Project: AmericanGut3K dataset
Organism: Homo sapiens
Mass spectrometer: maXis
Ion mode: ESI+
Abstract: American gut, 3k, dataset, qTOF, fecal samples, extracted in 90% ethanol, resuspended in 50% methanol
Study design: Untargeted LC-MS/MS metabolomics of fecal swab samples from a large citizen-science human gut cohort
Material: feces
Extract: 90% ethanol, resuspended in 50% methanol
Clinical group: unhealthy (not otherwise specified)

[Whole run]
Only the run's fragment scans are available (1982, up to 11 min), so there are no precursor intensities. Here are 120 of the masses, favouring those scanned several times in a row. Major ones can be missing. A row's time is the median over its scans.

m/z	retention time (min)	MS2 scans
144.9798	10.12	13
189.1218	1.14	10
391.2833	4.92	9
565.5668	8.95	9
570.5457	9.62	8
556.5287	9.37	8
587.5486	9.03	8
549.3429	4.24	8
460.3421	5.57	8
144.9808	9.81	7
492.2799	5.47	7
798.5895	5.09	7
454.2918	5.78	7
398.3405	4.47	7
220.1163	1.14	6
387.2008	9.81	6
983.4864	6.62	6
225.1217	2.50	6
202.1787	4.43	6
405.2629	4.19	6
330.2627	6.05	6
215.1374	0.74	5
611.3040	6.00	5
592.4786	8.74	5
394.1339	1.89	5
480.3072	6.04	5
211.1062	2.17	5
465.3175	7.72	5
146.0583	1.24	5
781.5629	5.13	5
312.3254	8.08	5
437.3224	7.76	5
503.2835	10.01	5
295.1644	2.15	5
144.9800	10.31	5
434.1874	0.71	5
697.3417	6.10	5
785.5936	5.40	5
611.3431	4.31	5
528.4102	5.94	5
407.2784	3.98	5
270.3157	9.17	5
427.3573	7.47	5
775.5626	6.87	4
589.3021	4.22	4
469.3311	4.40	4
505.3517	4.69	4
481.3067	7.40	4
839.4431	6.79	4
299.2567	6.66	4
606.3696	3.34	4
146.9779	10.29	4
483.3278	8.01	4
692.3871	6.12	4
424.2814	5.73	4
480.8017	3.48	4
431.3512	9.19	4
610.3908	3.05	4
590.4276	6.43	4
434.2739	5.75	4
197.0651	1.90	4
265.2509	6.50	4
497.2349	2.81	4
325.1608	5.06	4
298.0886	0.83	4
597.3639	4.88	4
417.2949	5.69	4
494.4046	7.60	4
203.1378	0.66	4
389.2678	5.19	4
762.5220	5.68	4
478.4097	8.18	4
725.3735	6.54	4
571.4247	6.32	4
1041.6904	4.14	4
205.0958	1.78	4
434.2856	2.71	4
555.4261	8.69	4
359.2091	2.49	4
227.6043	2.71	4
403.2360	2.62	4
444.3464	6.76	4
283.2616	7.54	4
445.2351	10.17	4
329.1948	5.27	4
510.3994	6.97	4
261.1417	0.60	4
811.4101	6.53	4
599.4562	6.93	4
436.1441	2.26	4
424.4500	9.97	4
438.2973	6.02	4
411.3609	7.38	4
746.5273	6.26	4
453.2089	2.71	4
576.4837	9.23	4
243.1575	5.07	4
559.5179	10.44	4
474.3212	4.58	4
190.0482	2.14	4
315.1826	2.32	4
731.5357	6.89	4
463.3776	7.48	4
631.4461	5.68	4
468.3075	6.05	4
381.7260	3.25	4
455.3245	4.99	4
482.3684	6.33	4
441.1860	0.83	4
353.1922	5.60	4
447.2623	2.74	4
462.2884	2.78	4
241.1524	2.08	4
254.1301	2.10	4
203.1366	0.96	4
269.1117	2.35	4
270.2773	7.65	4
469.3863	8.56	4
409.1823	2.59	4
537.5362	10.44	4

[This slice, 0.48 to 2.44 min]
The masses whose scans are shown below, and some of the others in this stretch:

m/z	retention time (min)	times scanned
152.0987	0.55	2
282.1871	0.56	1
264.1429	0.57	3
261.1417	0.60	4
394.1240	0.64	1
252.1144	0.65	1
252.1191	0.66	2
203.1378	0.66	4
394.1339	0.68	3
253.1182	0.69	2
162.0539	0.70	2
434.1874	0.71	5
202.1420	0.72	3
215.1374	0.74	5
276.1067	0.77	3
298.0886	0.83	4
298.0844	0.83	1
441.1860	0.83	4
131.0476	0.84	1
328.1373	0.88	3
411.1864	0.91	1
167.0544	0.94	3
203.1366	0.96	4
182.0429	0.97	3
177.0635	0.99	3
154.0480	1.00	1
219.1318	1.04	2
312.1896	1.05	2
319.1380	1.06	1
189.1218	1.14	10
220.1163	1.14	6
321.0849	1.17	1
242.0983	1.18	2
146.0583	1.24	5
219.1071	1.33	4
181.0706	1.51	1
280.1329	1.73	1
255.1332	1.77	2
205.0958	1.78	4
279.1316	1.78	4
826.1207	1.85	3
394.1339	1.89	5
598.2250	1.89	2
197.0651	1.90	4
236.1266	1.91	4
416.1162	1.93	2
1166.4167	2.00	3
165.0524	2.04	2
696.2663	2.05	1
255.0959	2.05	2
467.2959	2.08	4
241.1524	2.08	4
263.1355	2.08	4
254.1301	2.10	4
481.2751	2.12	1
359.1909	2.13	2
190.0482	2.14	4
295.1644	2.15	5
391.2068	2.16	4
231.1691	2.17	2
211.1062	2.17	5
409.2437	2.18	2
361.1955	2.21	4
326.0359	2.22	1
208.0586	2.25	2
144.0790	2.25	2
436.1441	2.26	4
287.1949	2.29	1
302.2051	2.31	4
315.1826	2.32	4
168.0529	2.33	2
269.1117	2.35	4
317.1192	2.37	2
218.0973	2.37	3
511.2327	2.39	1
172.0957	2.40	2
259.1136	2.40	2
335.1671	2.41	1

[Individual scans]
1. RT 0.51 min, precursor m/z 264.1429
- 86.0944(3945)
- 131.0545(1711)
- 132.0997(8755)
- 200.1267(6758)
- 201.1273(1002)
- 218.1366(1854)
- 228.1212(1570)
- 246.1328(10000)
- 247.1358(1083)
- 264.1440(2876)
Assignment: Composition C11H22NO6+; not identified further. This scan alone may not settle the call.

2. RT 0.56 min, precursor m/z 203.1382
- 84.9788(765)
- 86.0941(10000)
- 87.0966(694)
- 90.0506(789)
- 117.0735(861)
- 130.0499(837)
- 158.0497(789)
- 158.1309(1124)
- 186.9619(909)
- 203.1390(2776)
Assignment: Ion C9H19N2O3+, likely [M+H]+ of C9H18N2O3; structure open. Much of the strong signal is not assigned to this ion.

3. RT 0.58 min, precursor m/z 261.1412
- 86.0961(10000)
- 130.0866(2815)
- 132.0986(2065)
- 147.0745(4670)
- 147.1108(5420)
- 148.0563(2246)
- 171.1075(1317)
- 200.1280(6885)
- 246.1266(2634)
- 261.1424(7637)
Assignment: Precursor loses C5H7NO3 to 132.0986. Fragments with one fitting formula: 86.0961 C5H12N+. Often a marker: 86.0961 (leucine or isoleucine immonium); isomers are possible.

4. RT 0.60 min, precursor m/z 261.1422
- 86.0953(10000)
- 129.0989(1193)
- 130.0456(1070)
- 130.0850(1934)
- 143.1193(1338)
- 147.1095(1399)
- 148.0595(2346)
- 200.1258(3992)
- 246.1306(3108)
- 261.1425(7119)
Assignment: Precursor loses C5H8O4 to 129.0989. Fragments with one fitting formula: 86.0953 C5H12N+. Often a marker: 86.0953 (leucine or isoleucine immonium); isomers are possible.

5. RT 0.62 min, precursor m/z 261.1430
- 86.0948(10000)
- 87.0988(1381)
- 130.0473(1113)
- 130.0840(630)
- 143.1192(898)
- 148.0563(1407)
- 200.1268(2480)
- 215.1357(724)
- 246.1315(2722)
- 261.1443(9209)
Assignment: Composition C11H21N2O5+; not identified further. This scan alone may not settle the call.

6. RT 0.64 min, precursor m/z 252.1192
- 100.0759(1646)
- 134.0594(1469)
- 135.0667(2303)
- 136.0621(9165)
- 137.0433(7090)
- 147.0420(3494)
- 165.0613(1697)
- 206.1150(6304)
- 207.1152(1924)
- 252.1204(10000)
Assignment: Fragments with one fitting formula: 100.0759 C5H10NO+.

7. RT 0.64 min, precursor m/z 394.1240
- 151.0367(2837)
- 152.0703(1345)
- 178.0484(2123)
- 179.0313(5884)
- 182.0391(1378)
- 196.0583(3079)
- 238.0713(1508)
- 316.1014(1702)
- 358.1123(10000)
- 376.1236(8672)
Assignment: Unknown.

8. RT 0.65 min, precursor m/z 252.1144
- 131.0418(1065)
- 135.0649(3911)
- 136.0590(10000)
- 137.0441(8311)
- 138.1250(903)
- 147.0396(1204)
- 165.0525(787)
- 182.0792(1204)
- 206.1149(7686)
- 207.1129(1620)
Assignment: Not annotated.

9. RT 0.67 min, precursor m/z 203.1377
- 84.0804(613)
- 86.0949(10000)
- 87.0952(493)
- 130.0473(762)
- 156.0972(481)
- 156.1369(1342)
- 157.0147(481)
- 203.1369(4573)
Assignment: Composition C9H19N2O3+; not identified further. This scan alone may not settle the call.

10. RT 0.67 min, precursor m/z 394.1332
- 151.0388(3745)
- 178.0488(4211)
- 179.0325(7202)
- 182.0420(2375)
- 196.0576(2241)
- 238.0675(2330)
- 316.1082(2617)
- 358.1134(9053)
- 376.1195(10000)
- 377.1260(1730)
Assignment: Peaks explained: 358.1134 C15H20NO9+, 179.0325 C9H7O4+, 178.0488 C9H8NO3+, 151.0388 C8H7O3+. Ion C15H24NO11+, likely [M+H]+ of C15H23NO11; structure open.

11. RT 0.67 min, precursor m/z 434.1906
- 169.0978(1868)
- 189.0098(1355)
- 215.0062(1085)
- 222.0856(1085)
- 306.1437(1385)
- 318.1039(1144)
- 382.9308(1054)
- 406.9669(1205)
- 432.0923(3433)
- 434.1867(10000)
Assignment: Tentative composition C25H28N3O2S+. This scan alone may not settle the call.

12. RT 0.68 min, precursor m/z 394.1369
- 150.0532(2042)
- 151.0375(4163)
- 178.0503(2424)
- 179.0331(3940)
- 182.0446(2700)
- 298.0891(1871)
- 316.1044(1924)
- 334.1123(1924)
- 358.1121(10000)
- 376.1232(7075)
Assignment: Ion C15H24NO11+, likely [M+H]+ of C15H23NO11; structure open. This scan alone may not settle the call.
Structure candidates for C15H23NO11 [M+H]+, most likely first: CC(=O)NC1C(O)CC(O)(C(=O)O)OC1C(OC(C)=O)C(O)COC(C)=O, p=0.17; CC(=O)NC1C(O)CC(O)(C(=O)O)OC1C(O)C(COC(C)=O)OC(C)=O, p=0.07; CC(=O)NC(C(O)CC(=O)C(=O)O)C(O)C(OC(C)=O)C(O)COC(C)=O, p=0.03; not listed, p=0.73

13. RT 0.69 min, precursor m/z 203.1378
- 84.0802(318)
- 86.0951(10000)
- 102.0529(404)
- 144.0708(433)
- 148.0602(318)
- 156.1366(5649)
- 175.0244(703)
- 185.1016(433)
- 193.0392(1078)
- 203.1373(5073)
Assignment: Composition C9H19N2O3+; not identified further. This scan alone may not settle the call.

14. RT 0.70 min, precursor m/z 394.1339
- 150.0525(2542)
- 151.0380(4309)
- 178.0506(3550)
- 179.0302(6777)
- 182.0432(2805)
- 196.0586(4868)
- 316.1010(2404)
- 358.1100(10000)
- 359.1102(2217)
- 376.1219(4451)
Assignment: Fragment formulas: 376.1219 C15H22NO10+, 316.1010 C13H18NO8+, 178.0506 C9H8NO3+, 151.0380 C8H7O3+. Ion C15H24NO11+, likely [M+H]+ of C15H23NO11; structure open.
Structure candidates for C15H23NO11 [M+H]+, most likely first: CC(=O)NC1C(O)CC(O)(C(=O)O)OC1C(OC(C)=O)C(O)COC(C)=O, p=0.09; CC(=O)NC1C(O)CC(O)(C(=O)O)OC1C(O)C(COC(C)=O)OC(C)=O, p=0.07; CC(=O)NC(C(O)CC(=O)C(=O)O)C(O)C(OC(C)=O)C(O)COC(C)=O, p=0.04; not listed, p=0.80

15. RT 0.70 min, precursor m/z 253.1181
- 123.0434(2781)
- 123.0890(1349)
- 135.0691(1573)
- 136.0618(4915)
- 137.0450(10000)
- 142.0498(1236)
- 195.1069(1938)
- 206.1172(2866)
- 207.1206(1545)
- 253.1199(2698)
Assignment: Assigned product ions: 142.0498 C6H8NO3+, 123.0434 C7H7O2+. Tentative composition C12H17N2O4+.

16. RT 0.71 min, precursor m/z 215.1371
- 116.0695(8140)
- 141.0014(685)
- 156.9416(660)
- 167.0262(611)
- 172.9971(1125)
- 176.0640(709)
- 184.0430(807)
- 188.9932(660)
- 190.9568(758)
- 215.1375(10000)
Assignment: Fragments with one fitting formula: 116.0695 C5H10NO2+.

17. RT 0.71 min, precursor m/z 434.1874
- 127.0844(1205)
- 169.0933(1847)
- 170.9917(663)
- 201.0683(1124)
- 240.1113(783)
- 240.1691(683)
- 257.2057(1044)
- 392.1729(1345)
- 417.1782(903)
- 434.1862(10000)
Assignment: Tentative composition C25H28N3O2S+. This scan alone may not settle the call.

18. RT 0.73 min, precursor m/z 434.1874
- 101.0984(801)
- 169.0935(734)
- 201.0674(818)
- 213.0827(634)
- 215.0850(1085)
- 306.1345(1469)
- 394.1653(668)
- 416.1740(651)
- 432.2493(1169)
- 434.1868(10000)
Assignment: Tentative composition C25H28N3O2S+. This scan alone may not settle the call.

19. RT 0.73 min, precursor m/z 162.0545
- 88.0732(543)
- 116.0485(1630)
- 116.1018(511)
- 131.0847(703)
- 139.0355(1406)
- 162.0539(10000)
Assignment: Ion C9H8NO2+, likely [M+H]+ of C9H7NO2; structure open.

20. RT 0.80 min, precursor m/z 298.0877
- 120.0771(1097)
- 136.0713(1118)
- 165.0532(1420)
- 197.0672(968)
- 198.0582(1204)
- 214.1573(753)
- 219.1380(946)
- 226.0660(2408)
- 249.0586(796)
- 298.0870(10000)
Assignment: Tentative composition C11H17NNaO7+. Another ion of the same compound would help confirm this.

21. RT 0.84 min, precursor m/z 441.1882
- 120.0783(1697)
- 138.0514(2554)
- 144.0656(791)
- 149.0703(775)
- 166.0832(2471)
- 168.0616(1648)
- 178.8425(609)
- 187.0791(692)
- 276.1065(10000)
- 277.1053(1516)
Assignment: Ion C20H29N2O9+, likely [M+H]+ of C20H28N2O9; structure open. This scan alone may not settle the call.

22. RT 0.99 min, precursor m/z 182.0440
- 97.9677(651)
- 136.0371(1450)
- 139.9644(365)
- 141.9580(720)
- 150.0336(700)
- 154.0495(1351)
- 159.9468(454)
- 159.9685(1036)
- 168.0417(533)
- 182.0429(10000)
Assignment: Tentative composition C8H8NO4+. This spectrum alone may not be enough to confirm it.

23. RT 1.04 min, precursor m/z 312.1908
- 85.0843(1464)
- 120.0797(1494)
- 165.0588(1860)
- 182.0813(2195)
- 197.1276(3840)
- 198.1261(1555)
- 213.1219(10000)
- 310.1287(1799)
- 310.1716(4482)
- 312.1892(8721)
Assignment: Fragments with one fitting formula: 120.0797 C8H10N+.

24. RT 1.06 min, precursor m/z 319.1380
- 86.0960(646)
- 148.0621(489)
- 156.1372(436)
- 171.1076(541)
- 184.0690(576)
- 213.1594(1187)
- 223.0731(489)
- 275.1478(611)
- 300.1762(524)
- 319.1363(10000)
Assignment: Precursor loses CO2 to 275.1478. Fragments with one fitting formula: 86.0960 C5H12N+. Often a marker: 86.0960 (leucine or isoleucine immonium); isomers are possible.

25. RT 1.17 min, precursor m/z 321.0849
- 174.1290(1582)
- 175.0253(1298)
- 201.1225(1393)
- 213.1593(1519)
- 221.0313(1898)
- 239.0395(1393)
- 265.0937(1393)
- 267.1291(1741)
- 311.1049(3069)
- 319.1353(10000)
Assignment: Precursor loses C6H10O4 to 175.0253.

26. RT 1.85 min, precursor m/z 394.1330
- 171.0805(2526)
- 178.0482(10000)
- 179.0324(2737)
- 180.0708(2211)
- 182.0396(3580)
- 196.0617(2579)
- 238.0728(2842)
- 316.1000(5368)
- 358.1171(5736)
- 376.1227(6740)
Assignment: Tentative composition C15H24NO11+. This scan alone may not settle the call.

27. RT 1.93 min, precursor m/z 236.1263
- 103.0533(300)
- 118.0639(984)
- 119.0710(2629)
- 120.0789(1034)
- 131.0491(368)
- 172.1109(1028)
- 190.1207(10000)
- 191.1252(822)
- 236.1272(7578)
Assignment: Fragment formulas: 172.1109 C12H14N+, 119.0710 C5H11O3+, 118.0639 C8H8N+. Ion C13H18NO3+, likely [M+H]+ of C13H17NO3; structure open.

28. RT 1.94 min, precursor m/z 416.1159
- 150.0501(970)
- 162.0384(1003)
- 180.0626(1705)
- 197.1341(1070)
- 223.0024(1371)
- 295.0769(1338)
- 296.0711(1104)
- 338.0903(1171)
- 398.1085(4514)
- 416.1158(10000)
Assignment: Composition C15H23NNaO11+; not identified further. Another ion of the same compound would help confirm this.

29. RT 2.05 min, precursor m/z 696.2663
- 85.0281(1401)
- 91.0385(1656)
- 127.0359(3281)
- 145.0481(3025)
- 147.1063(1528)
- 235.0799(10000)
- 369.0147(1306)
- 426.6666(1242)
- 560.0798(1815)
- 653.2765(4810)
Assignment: Fragments with one fitting formula: 91.0385 C3H7O3+, 85.0281 C4H5O2+.

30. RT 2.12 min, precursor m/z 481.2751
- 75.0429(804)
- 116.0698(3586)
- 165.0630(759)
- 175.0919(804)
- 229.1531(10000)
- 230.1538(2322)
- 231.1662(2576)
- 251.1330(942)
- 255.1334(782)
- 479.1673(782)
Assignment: Fragments with one fitting formula: 116.0698 C5H10NO2+, 75.0429 C3H7O2+.

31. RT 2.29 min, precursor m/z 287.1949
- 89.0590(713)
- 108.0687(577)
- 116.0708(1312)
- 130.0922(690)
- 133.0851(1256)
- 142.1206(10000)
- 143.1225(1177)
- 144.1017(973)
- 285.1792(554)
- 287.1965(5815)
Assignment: Fragments with one fitting formula: 116.0708 C5H10NO2+, 89.0590 C4H9O2+.

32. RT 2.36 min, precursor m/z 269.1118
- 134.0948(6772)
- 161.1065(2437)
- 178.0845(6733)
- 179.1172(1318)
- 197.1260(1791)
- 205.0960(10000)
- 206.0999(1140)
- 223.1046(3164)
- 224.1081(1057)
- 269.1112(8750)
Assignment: Precursor loses CH2O2 + H2O to 205.0960. Fragments with one fitting formula: 161.1065 C10H13N2+.

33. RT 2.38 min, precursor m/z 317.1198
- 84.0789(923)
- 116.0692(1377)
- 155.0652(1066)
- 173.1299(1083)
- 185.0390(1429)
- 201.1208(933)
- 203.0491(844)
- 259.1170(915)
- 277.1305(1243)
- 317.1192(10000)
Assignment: Unassigned.

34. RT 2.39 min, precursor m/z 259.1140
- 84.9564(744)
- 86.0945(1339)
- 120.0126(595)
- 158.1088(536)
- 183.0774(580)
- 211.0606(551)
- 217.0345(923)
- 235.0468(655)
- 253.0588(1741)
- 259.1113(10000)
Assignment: No confident match or formula.

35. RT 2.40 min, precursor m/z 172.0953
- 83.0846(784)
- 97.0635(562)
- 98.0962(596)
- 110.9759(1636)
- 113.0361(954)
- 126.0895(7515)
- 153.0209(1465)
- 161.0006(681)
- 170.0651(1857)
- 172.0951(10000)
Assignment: Precursor loses CH2O2 to 126.0895. Fragments with one fitting formula: 98.0962 C6H12N+, 83.0846 C6H11+.

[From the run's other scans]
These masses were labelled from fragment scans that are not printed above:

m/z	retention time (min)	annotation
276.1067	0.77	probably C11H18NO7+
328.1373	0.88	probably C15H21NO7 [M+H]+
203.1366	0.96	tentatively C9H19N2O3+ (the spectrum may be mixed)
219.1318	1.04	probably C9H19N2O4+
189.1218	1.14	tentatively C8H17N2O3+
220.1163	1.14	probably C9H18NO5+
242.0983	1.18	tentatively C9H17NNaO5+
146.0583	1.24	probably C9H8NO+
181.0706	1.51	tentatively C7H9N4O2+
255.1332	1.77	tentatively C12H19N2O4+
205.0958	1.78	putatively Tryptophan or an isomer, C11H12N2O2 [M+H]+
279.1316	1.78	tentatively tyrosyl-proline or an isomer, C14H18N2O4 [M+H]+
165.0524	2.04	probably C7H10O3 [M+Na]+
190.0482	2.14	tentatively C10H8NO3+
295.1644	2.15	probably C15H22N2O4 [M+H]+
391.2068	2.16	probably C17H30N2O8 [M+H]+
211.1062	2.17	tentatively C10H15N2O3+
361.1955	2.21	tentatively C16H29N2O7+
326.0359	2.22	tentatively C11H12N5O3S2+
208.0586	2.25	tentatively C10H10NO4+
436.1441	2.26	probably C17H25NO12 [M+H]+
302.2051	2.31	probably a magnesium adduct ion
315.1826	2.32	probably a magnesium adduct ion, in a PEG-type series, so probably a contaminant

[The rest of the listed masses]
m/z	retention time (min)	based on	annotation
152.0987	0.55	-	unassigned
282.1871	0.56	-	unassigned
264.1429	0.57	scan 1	probably C11H22NO6+
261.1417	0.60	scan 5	probably C11H21N2O5+
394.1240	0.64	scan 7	unassigned
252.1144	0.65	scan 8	unassigned
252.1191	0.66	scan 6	unassigned
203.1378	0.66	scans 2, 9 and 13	probably C9H18N2O3 [M+H]+ (the spectrum may be mixed)
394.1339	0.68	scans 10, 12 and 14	probably C15H23NO11 [M+H]+
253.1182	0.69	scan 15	tentatively C12H17N2O4+
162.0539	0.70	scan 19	probably C9H7NO2 [M+H]+
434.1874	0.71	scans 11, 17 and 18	tentatively C25H28N3O2S+
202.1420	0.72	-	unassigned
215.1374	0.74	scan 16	unassigned
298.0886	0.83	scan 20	tentatively C11H17NNaO7+
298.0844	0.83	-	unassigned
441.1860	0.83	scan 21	probably C20H28N2O9 [M+H]+
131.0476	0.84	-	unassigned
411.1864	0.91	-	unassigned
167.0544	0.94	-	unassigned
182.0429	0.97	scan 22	tentatively C8H8NO4+
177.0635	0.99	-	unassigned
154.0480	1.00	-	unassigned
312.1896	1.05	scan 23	unassigned
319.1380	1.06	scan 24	unassigned
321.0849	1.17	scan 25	unassigned
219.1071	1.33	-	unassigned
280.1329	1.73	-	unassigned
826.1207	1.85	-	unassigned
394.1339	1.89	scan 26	tentatively C15H24NO11+
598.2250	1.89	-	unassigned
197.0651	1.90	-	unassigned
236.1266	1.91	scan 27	probably C13H17NO3 [M+H]+
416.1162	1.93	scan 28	probably C15H23NNaO11+
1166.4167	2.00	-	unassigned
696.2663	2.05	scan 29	unassigned
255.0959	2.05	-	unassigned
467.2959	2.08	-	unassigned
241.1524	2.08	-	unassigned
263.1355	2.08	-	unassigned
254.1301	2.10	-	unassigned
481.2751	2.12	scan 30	unassigned
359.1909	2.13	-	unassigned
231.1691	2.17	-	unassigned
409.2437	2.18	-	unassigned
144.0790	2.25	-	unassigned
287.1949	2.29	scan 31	unassigned
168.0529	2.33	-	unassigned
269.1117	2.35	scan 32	unassigned
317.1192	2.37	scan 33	unassigned
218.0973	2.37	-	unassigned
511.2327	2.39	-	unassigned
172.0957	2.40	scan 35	unassigned
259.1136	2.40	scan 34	unassigned
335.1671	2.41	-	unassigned